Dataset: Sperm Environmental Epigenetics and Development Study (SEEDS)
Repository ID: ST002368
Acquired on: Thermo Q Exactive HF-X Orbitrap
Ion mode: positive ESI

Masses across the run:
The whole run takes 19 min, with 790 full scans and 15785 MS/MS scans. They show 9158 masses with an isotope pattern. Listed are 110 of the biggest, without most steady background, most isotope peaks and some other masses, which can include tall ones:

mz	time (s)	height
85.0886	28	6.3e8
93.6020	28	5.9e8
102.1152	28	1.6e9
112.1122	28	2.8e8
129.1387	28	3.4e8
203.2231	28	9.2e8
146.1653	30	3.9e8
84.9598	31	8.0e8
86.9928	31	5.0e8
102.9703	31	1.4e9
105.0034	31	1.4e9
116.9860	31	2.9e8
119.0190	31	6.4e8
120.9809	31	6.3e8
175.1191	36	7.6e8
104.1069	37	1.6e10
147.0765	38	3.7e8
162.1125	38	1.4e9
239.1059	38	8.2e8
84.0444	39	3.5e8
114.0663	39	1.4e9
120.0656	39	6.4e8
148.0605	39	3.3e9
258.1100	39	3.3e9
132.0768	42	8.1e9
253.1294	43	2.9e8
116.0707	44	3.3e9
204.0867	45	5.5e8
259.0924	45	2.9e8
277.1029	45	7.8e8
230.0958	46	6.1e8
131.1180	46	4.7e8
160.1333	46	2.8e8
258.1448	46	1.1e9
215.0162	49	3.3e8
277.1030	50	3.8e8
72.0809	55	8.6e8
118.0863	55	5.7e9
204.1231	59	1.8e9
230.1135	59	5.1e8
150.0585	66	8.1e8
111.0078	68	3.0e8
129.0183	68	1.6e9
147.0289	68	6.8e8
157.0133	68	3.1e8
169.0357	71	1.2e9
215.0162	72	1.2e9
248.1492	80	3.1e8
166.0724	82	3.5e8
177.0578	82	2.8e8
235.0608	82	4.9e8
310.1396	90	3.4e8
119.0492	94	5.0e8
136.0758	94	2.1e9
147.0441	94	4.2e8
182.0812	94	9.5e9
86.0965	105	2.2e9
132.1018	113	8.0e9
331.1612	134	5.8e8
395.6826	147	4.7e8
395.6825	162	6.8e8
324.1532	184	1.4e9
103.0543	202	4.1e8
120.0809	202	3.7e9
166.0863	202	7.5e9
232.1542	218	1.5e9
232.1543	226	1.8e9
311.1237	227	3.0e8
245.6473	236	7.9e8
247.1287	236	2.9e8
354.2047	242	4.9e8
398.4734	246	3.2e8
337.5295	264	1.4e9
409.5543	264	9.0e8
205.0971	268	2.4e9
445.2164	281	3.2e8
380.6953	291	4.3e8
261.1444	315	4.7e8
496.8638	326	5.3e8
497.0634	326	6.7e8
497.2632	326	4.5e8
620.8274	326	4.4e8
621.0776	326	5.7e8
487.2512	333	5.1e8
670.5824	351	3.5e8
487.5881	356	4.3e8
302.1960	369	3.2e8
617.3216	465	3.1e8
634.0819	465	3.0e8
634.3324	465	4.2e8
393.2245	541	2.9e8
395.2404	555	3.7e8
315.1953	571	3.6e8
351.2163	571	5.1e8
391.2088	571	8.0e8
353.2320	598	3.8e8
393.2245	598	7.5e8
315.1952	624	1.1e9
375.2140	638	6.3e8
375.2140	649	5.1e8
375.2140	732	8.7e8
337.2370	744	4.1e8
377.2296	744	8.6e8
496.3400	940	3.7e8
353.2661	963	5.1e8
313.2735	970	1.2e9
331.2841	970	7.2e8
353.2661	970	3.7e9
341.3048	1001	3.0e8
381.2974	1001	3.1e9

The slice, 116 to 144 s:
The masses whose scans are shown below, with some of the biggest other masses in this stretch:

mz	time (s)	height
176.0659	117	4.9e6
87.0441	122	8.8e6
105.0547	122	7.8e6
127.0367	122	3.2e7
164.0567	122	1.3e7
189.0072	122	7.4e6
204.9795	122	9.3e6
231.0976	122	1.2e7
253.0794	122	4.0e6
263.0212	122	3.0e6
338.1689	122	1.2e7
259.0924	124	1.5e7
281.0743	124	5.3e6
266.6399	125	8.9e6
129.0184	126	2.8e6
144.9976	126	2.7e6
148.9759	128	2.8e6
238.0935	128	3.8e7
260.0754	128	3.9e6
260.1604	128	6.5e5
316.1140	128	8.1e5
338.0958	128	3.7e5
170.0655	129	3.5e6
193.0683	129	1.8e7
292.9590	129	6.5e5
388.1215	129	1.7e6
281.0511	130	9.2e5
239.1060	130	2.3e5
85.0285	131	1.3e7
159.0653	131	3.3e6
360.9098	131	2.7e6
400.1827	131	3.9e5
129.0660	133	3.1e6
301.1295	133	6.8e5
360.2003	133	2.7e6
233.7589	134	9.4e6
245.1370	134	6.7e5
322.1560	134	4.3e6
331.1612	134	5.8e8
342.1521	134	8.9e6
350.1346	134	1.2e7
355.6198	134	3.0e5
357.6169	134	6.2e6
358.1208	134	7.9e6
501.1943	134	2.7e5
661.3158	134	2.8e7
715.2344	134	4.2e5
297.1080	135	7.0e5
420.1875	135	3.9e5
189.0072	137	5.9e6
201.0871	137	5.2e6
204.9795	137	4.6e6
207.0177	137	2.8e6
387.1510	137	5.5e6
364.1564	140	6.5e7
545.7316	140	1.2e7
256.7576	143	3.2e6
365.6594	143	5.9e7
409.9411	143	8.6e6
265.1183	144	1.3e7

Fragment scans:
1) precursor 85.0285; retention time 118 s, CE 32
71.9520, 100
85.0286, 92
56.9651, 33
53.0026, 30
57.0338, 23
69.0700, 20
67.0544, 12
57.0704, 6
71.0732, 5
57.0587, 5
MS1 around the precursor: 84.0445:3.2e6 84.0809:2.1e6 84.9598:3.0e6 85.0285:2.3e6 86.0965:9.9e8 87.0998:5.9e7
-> Ion formula probably C4H5O2+. Another ion of the same compound would help confirm this. The spectrum may be mixed.

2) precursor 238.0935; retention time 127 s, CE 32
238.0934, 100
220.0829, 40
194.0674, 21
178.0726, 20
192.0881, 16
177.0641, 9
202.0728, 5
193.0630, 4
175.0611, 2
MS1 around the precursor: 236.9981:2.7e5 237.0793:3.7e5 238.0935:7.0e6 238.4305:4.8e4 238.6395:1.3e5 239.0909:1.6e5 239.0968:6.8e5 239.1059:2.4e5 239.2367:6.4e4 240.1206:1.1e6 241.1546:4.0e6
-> Neutral formula C9H11N5O3 ([M+H]+); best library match Biopterin, SMILES CC(O)C(O)c1cnc2[nH]c(N)nc(=O)c2n1. Class: Organoheterocyclic compounds > Pteridines and derivatives.
Assigned peaks: 175.0611 = C8H7N4O+; 177.0641 = C7H7N5O+•; 178.0726 = C7H8N5O+; 192.0881 = C8H10N5O+; 194.0674 = C7H8N5O2+; 202.0728 = C9H8N5O+; 220.0829 = C9H10N5O2+; 238.0934 = precursor

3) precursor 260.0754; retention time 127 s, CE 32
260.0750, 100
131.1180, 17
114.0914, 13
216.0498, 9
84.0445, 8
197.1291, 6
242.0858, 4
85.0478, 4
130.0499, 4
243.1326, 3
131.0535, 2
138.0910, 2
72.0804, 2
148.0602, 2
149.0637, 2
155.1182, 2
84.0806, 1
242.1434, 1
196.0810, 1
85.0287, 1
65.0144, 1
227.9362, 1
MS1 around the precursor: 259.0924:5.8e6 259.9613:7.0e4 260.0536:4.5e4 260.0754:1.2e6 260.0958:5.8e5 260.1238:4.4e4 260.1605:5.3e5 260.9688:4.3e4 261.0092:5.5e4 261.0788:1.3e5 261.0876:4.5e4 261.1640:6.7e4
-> Appears at about the same time as scan 2, and the two masses fit one molecule, C9H11N5O3, as [M+H]+ there and [M+Na]+ here. That would make the ion C9H11N5NaO3+.

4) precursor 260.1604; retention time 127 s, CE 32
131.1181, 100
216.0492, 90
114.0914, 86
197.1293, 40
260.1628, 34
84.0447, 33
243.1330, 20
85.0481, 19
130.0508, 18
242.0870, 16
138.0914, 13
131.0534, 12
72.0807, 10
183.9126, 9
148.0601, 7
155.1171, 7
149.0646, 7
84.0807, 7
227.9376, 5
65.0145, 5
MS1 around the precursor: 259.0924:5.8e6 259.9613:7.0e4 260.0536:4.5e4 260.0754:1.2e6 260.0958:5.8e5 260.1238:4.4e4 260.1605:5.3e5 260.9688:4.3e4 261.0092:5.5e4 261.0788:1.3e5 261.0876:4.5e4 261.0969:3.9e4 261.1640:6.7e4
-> Ion C11H22N3O4+, likely [M+H]+ of C11H21N3O4; structure open. Estimated probability 0.97. Likely class: Carboxylic acids and derivatives.
Assigned peaks: 72.0807 = C4H10N+; 84.0447 = C4H6NO+; 84.0807 = C5H10N+; 114.0914 = C6H12NO+; 130.0508 = C5H8NO3+; 131.1181 = C6H15N2O+; 138.0914 = C8H12NO+; 148.0601 = C5H10NO4+; 155.1171 = C8H15N2O+; 197.1293 = C10H17N2O2+; 260.1628 = precursor

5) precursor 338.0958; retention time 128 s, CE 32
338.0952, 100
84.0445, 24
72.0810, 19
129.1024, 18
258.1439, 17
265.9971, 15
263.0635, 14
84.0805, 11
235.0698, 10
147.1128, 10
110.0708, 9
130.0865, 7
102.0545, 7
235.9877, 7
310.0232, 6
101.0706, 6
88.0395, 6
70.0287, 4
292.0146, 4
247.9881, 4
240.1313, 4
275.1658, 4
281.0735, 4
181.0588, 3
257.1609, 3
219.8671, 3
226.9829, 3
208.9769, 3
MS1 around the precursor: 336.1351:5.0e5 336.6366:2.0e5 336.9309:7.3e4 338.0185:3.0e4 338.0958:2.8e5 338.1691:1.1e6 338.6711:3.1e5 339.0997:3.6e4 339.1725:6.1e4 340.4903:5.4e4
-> Composition C12H17N3NaO7+; not identified further. Another ion of the same compound would help confirm this. Estimated probability 0.98.
Assigned peaks: 70.0287 = C3H4NO+; 72.0810 = C4H10N+; 84.0445 = C4H6NO+; 84.0805 = C5H10N+; 88.0395 = C3H6NO2+; 101.0706 = C4H9N2O+; 102.0545 = C4H8NO2+; 110.0708 = C5H8N3+; 129.1024 = C6H13N2O+; 130.0865 = C6H12NO2+; 147.1128 = C6H15N2O2+; 181.0588 = C6H10N2NaO3+; 235.0698 = C9H12N2NaO4+; 263.0635 = C10H12N2NaO5+; 338.0952 = precursor

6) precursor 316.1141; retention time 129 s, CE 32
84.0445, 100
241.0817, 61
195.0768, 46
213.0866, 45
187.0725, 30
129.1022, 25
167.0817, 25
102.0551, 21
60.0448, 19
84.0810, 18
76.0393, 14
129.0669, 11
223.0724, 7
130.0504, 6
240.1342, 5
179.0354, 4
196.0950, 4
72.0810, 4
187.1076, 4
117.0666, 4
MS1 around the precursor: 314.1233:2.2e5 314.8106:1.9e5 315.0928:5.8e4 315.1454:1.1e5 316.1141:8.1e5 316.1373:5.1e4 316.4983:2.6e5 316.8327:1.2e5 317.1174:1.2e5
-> Composition C12H18N3O7+; not identified further. Estimated probability 1.00.
Assigned peaks: 60.0448 = C2H6NO+; 72.0810 = C4H10N+; 76.0393 = C2H6NO2+; 84.0445 = C4H6NO+; 84.0810 = C5H10N+; 102.0551 = C4H8NO2+; 117.0666 = C4H9N2O2+; 129.0669 = C5H9N2O2+; 129.1022 = C6H13N2O+; 130.0504 = C5H8NO3+; 167.0817 = C8H11N2O2+; 187.0725 = C7H11N2O4+; 187.1076 = C8H15N2O3+; 195.0768 = C9H11N2O3+; 213.0866 = C9H13N2O4+; 223.0724 = C10H11N2O4+; 241.0817 = C10H13N2O5+
Candidates for C12H19N3O8 [M+H-H2O]+, with the chance of each: 0.21 Glu-Glu-Gly, NC(CCC(=O)O)C(=O)NC(CCC(=O)O)C(=O)NCC(=O)O; 0.79 other

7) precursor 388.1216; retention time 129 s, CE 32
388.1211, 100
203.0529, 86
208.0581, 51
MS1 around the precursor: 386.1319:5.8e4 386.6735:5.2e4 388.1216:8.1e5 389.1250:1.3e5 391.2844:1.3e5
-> Ion C14H23NNaO10+, likely [M+Na]+ of C14H23NO10; structure open. Estimated probability 0.99. Likely class: Organooxygen compounds.
Assigned peaks: 203.0529 = C6H12NaO6+; 208.0581 = C8H11NNaO4+; 388.1211 = precursor

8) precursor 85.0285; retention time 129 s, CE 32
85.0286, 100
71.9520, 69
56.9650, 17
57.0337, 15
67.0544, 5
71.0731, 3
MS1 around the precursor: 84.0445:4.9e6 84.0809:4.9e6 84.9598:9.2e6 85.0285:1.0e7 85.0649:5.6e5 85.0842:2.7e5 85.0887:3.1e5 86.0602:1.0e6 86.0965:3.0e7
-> Ion formula probably C4H5O2+. Another ion of the same compound would help confirm this. The spectrum may be mixed.

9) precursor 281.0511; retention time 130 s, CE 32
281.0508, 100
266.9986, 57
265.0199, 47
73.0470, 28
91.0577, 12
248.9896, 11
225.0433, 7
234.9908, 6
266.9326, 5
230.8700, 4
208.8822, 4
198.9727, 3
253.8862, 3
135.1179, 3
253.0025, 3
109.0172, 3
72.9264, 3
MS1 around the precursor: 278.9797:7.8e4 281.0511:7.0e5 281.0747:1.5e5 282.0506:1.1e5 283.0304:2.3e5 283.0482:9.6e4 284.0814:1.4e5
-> Reads as siloxane background ion. Estimated probability 0.95.

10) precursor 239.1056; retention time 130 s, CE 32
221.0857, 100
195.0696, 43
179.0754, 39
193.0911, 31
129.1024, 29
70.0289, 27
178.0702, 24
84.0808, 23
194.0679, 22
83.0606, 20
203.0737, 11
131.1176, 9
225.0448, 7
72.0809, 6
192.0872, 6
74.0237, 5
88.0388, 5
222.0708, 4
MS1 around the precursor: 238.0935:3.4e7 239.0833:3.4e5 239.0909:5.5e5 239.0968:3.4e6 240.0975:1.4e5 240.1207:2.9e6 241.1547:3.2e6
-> By mass alone: 131.1176 C6H15N2O+, 129.1024 C6H13N2O+, 84.0808 C5H10N+, 83.0606 C4H7N2+, 74.0237 C2H4NO2+, 72.0809 C4H10N+. No confident formula. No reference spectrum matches. The spectrum may be mixed.

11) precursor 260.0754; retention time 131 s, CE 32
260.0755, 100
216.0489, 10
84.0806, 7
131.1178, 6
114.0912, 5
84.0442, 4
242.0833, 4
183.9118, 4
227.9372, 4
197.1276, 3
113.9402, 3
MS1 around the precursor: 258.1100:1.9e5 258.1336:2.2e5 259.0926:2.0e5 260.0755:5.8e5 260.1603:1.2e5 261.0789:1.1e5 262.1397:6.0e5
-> Elutes with scan 2, and the two masses fit one molecule, C9H11N5O3, as [M+H]+ there and [M+Na]+ here. The ion is then C9H11N5NaO3+.

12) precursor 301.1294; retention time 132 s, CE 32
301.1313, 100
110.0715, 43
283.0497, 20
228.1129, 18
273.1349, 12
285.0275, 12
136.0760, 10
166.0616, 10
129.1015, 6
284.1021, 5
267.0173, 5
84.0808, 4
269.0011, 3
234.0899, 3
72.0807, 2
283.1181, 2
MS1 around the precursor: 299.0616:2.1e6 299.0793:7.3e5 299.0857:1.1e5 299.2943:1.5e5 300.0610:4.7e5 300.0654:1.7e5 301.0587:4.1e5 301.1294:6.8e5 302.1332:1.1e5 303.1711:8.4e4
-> Neutral losses: NH3 to 284.1021, CO to 273.1349. By mass alone: 136.0760 C8H10NO+, 110.0715 C5H8N3+, 84.0808 C5H10N+, 72.0807 C4H10N+. No confident formula. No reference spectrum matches.

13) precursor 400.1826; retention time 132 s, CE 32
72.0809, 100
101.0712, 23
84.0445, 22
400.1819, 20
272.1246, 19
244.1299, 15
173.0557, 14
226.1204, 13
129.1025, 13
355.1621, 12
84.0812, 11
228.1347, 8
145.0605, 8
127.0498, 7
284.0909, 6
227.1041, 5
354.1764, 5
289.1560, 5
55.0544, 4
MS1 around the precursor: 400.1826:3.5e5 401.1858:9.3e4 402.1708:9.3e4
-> Ion C16H26N5O7+, likely [M+H]+ of C16H25N5O7; structure open. Estimated probability 0.86. Likely class: Carboxylic acids and derivatives.
Assigned peaks: 55.0544 = C4H7+; 72.0809 = C4H10N+; 84.0445 = C4H6NO+; 84.0812 = C5H10N+; 101.0712 = C4H9N2O+; 127.0498 = C5H7N2O2+; 129.1025 = C6H13N2O+; 145.0605 = C5H9N2O3+; 173.0557 = C6H9N2O4+; 226.1204 = C12H18O4+•; 228.1347 = C10H18N3O3+; 244.1299 = C10H18N3O4+; 272.1246 = C11H18N3O5+; 354.1764 = C15H24N5O5+; 355.1621 = C15H23N4O6+; 400.1819 = precursor
Candidates for C16H25N5O7 [M+H]+, with the chance of each: 0.11 CC(C)C1NC(=O)CNC(=O)C(CC(=O)O)NC(=O)C(CCC(N)=O)NC1=O (in silico); 0.89 other

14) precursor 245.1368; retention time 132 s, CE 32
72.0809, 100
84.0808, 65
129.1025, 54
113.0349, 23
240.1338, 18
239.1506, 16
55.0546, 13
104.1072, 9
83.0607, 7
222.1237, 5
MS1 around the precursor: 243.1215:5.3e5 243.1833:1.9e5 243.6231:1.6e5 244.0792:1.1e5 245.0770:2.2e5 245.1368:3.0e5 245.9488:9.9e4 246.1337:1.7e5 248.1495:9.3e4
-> By mass alone: 129.1025 C6H13N2O+, 104.1072 C5H14NO+, 84.0808 C5H10N+, 83.0607 C4H7N2+, 72.0809 C4H10N+, 55.0546 C4H7+. No confident formula. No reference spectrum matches.

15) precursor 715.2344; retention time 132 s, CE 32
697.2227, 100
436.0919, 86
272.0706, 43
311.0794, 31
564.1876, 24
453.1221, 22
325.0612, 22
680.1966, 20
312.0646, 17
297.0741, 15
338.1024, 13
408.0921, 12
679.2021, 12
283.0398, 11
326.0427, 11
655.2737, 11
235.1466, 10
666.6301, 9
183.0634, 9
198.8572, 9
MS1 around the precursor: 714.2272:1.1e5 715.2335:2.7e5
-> Neutral losses: H2O to 697.2227, H2O + NH3 to 680.1966. No confident formula. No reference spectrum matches.

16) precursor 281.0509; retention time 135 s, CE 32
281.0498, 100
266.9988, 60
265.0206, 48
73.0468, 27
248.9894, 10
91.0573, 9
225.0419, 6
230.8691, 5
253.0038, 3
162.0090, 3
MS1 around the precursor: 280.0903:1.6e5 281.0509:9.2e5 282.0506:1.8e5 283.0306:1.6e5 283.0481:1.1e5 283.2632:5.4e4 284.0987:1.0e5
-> Reads as siloxane background ion. Estimated probability 0.95.

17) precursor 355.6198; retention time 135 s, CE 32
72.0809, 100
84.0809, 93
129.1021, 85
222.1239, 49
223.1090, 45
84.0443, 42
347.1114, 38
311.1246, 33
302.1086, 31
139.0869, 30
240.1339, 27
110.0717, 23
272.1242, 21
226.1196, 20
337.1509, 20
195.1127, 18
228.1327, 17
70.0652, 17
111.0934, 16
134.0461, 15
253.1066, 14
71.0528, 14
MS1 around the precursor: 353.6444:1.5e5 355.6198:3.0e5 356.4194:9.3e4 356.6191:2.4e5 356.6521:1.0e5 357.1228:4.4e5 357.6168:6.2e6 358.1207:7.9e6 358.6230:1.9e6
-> By mass alone: 139.0869 C7H11N2O+, 134.0461 C5H4N5+, 129.1021 C6H13N2O+, 110.0717 C5H8N3+, 84.0809 C5H10N+, 84.0443 C4H6NO+, 72.0809 C4H10N+, 70.0652 C4H8N+. No confident formula. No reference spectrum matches.

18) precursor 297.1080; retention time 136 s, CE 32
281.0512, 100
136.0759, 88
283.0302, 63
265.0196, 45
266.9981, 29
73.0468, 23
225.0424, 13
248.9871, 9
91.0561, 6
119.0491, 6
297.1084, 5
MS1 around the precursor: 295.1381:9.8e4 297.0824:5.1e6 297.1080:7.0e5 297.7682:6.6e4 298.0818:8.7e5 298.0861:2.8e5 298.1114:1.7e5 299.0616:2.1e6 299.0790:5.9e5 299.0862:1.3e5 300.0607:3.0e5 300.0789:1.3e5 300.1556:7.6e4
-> Reads as siloxane background ion. Estimated probability 0.95. The spectrum may be mixed.

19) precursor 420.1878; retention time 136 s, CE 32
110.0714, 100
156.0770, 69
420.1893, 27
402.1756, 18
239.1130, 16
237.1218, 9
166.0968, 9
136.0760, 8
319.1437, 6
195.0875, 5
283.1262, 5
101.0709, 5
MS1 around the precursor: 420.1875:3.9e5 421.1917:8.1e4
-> [M+H]+ of C19H25N5O6; a weak lead is CC(O)C(NC(=O)C(N)Cc1cnc[nH]1)C(=O)NC(Cc1ccc(O)cc1)C(=O)O or something close to it. Estimated probability 0.62. Likely class: Polypeptides.
Assigned peaks: 101.0709 = C4H9N2O+; 110.0714 = C5H8N3+; 136.0760 = C8H10NO+; 156.0770 = C6H10N3O2+; 166.0968 = C8H12N3O+; 195.0875 = C8H11N4O2+; 420.1893 = precursor

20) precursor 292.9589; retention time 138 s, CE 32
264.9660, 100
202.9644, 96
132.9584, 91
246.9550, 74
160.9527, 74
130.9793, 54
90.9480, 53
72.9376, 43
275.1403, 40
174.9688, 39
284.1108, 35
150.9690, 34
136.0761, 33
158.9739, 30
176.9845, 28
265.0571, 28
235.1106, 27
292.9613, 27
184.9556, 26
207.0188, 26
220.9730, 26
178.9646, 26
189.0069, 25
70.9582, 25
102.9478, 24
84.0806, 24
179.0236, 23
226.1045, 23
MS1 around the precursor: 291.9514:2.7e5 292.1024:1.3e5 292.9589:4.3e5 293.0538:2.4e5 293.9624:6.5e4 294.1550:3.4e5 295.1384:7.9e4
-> Reads as inorganic or metal-containing ion. Estimated probability 0.80.

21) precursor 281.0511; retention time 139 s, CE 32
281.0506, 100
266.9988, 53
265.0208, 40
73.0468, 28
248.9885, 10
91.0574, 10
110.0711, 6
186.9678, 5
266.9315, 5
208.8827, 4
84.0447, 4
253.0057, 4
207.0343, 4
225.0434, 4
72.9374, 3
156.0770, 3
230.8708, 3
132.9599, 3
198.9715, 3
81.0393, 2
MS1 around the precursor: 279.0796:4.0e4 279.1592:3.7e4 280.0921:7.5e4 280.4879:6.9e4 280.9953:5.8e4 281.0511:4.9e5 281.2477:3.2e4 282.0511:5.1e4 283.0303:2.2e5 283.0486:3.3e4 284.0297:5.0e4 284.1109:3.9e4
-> Reads as siloxane background ion. Estimated probability 0.95.

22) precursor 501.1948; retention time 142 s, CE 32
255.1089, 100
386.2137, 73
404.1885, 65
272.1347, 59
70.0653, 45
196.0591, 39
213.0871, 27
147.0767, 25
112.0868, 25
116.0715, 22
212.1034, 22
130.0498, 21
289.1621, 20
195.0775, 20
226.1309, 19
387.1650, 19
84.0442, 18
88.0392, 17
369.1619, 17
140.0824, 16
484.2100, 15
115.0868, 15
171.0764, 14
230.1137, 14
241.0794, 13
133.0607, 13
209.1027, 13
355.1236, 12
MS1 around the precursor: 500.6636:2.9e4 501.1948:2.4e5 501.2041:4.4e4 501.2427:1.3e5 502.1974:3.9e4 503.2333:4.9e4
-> By mass alone: 171.0764 C7H11N2O3+, 147.0767 C5H11N2O3+, 130.0498 C5H8NO3+, 115.0868 C5H11N2O+, 112.0868 C5H10N3+, 88.0392 C3H6NO2+, 84.0442 C4H6NO+, 70.0653 C4H8N+. No confident formula. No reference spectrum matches.

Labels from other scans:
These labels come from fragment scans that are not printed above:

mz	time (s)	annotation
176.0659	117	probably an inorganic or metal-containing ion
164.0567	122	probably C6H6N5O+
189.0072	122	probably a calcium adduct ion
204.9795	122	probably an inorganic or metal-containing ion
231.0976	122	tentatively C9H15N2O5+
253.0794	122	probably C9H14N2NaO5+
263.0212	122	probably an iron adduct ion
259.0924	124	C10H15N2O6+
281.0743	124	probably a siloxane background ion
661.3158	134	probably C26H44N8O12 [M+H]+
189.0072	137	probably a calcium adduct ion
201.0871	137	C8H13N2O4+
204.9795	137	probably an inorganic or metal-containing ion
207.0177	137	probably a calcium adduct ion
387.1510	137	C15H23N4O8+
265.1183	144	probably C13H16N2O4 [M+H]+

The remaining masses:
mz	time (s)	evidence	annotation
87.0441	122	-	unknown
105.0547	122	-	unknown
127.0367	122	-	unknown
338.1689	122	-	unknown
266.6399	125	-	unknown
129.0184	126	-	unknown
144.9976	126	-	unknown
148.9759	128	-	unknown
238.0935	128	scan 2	putatively Biopterin, C9H11N5O3 [M+H]+
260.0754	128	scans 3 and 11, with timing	probably [M+Na]+ of the molecule that gives 238.0935 (putatively Biopterin)
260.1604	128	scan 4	probably C11H21N3O4 [M+H]+
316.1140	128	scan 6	C12H18N3O7+
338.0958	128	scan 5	probably C12H17N3NaO7+
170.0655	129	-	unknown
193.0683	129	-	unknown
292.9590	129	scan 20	probably an inorganic or metal-containing ion
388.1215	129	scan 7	probably C14H23NO10 [M+Na]+
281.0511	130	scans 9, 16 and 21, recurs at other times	probably a siloxane background ion (perhaps background, or a peak's tail)
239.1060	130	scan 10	unknown
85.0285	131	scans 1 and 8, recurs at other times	tentatively C4H5O2+ (the spectrum may be mixed) (perhaps background, or a peak's tail)
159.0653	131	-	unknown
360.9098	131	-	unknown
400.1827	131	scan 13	probably C16H25N5O7 [M+H]+
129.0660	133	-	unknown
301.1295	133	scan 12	unknown
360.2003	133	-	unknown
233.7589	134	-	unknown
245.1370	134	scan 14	unknown
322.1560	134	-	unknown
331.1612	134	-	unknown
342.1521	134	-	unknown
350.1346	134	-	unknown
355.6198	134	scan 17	unknown
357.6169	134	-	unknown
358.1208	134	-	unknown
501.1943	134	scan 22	unknown
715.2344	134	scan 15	unknown
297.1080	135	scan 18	probably a siloxane background ion
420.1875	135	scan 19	tentatively CC(O)C(NC(=O)C(N)Cc1cnc[nH]1)C(=O)NC(Cc1ccc(O)cc1)C(=O)O or an isomer, C19H25N5O6 [M+H]+
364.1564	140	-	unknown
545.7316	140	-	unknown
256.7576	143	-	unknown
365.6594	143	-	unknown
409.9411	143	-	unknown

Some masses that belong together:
- At 128 s, 2 masses probably come from one molecule, putatively Biopterin (C9H11N5O3): 238.0935 [M+H]+ and 260.0754 [M+Na]+.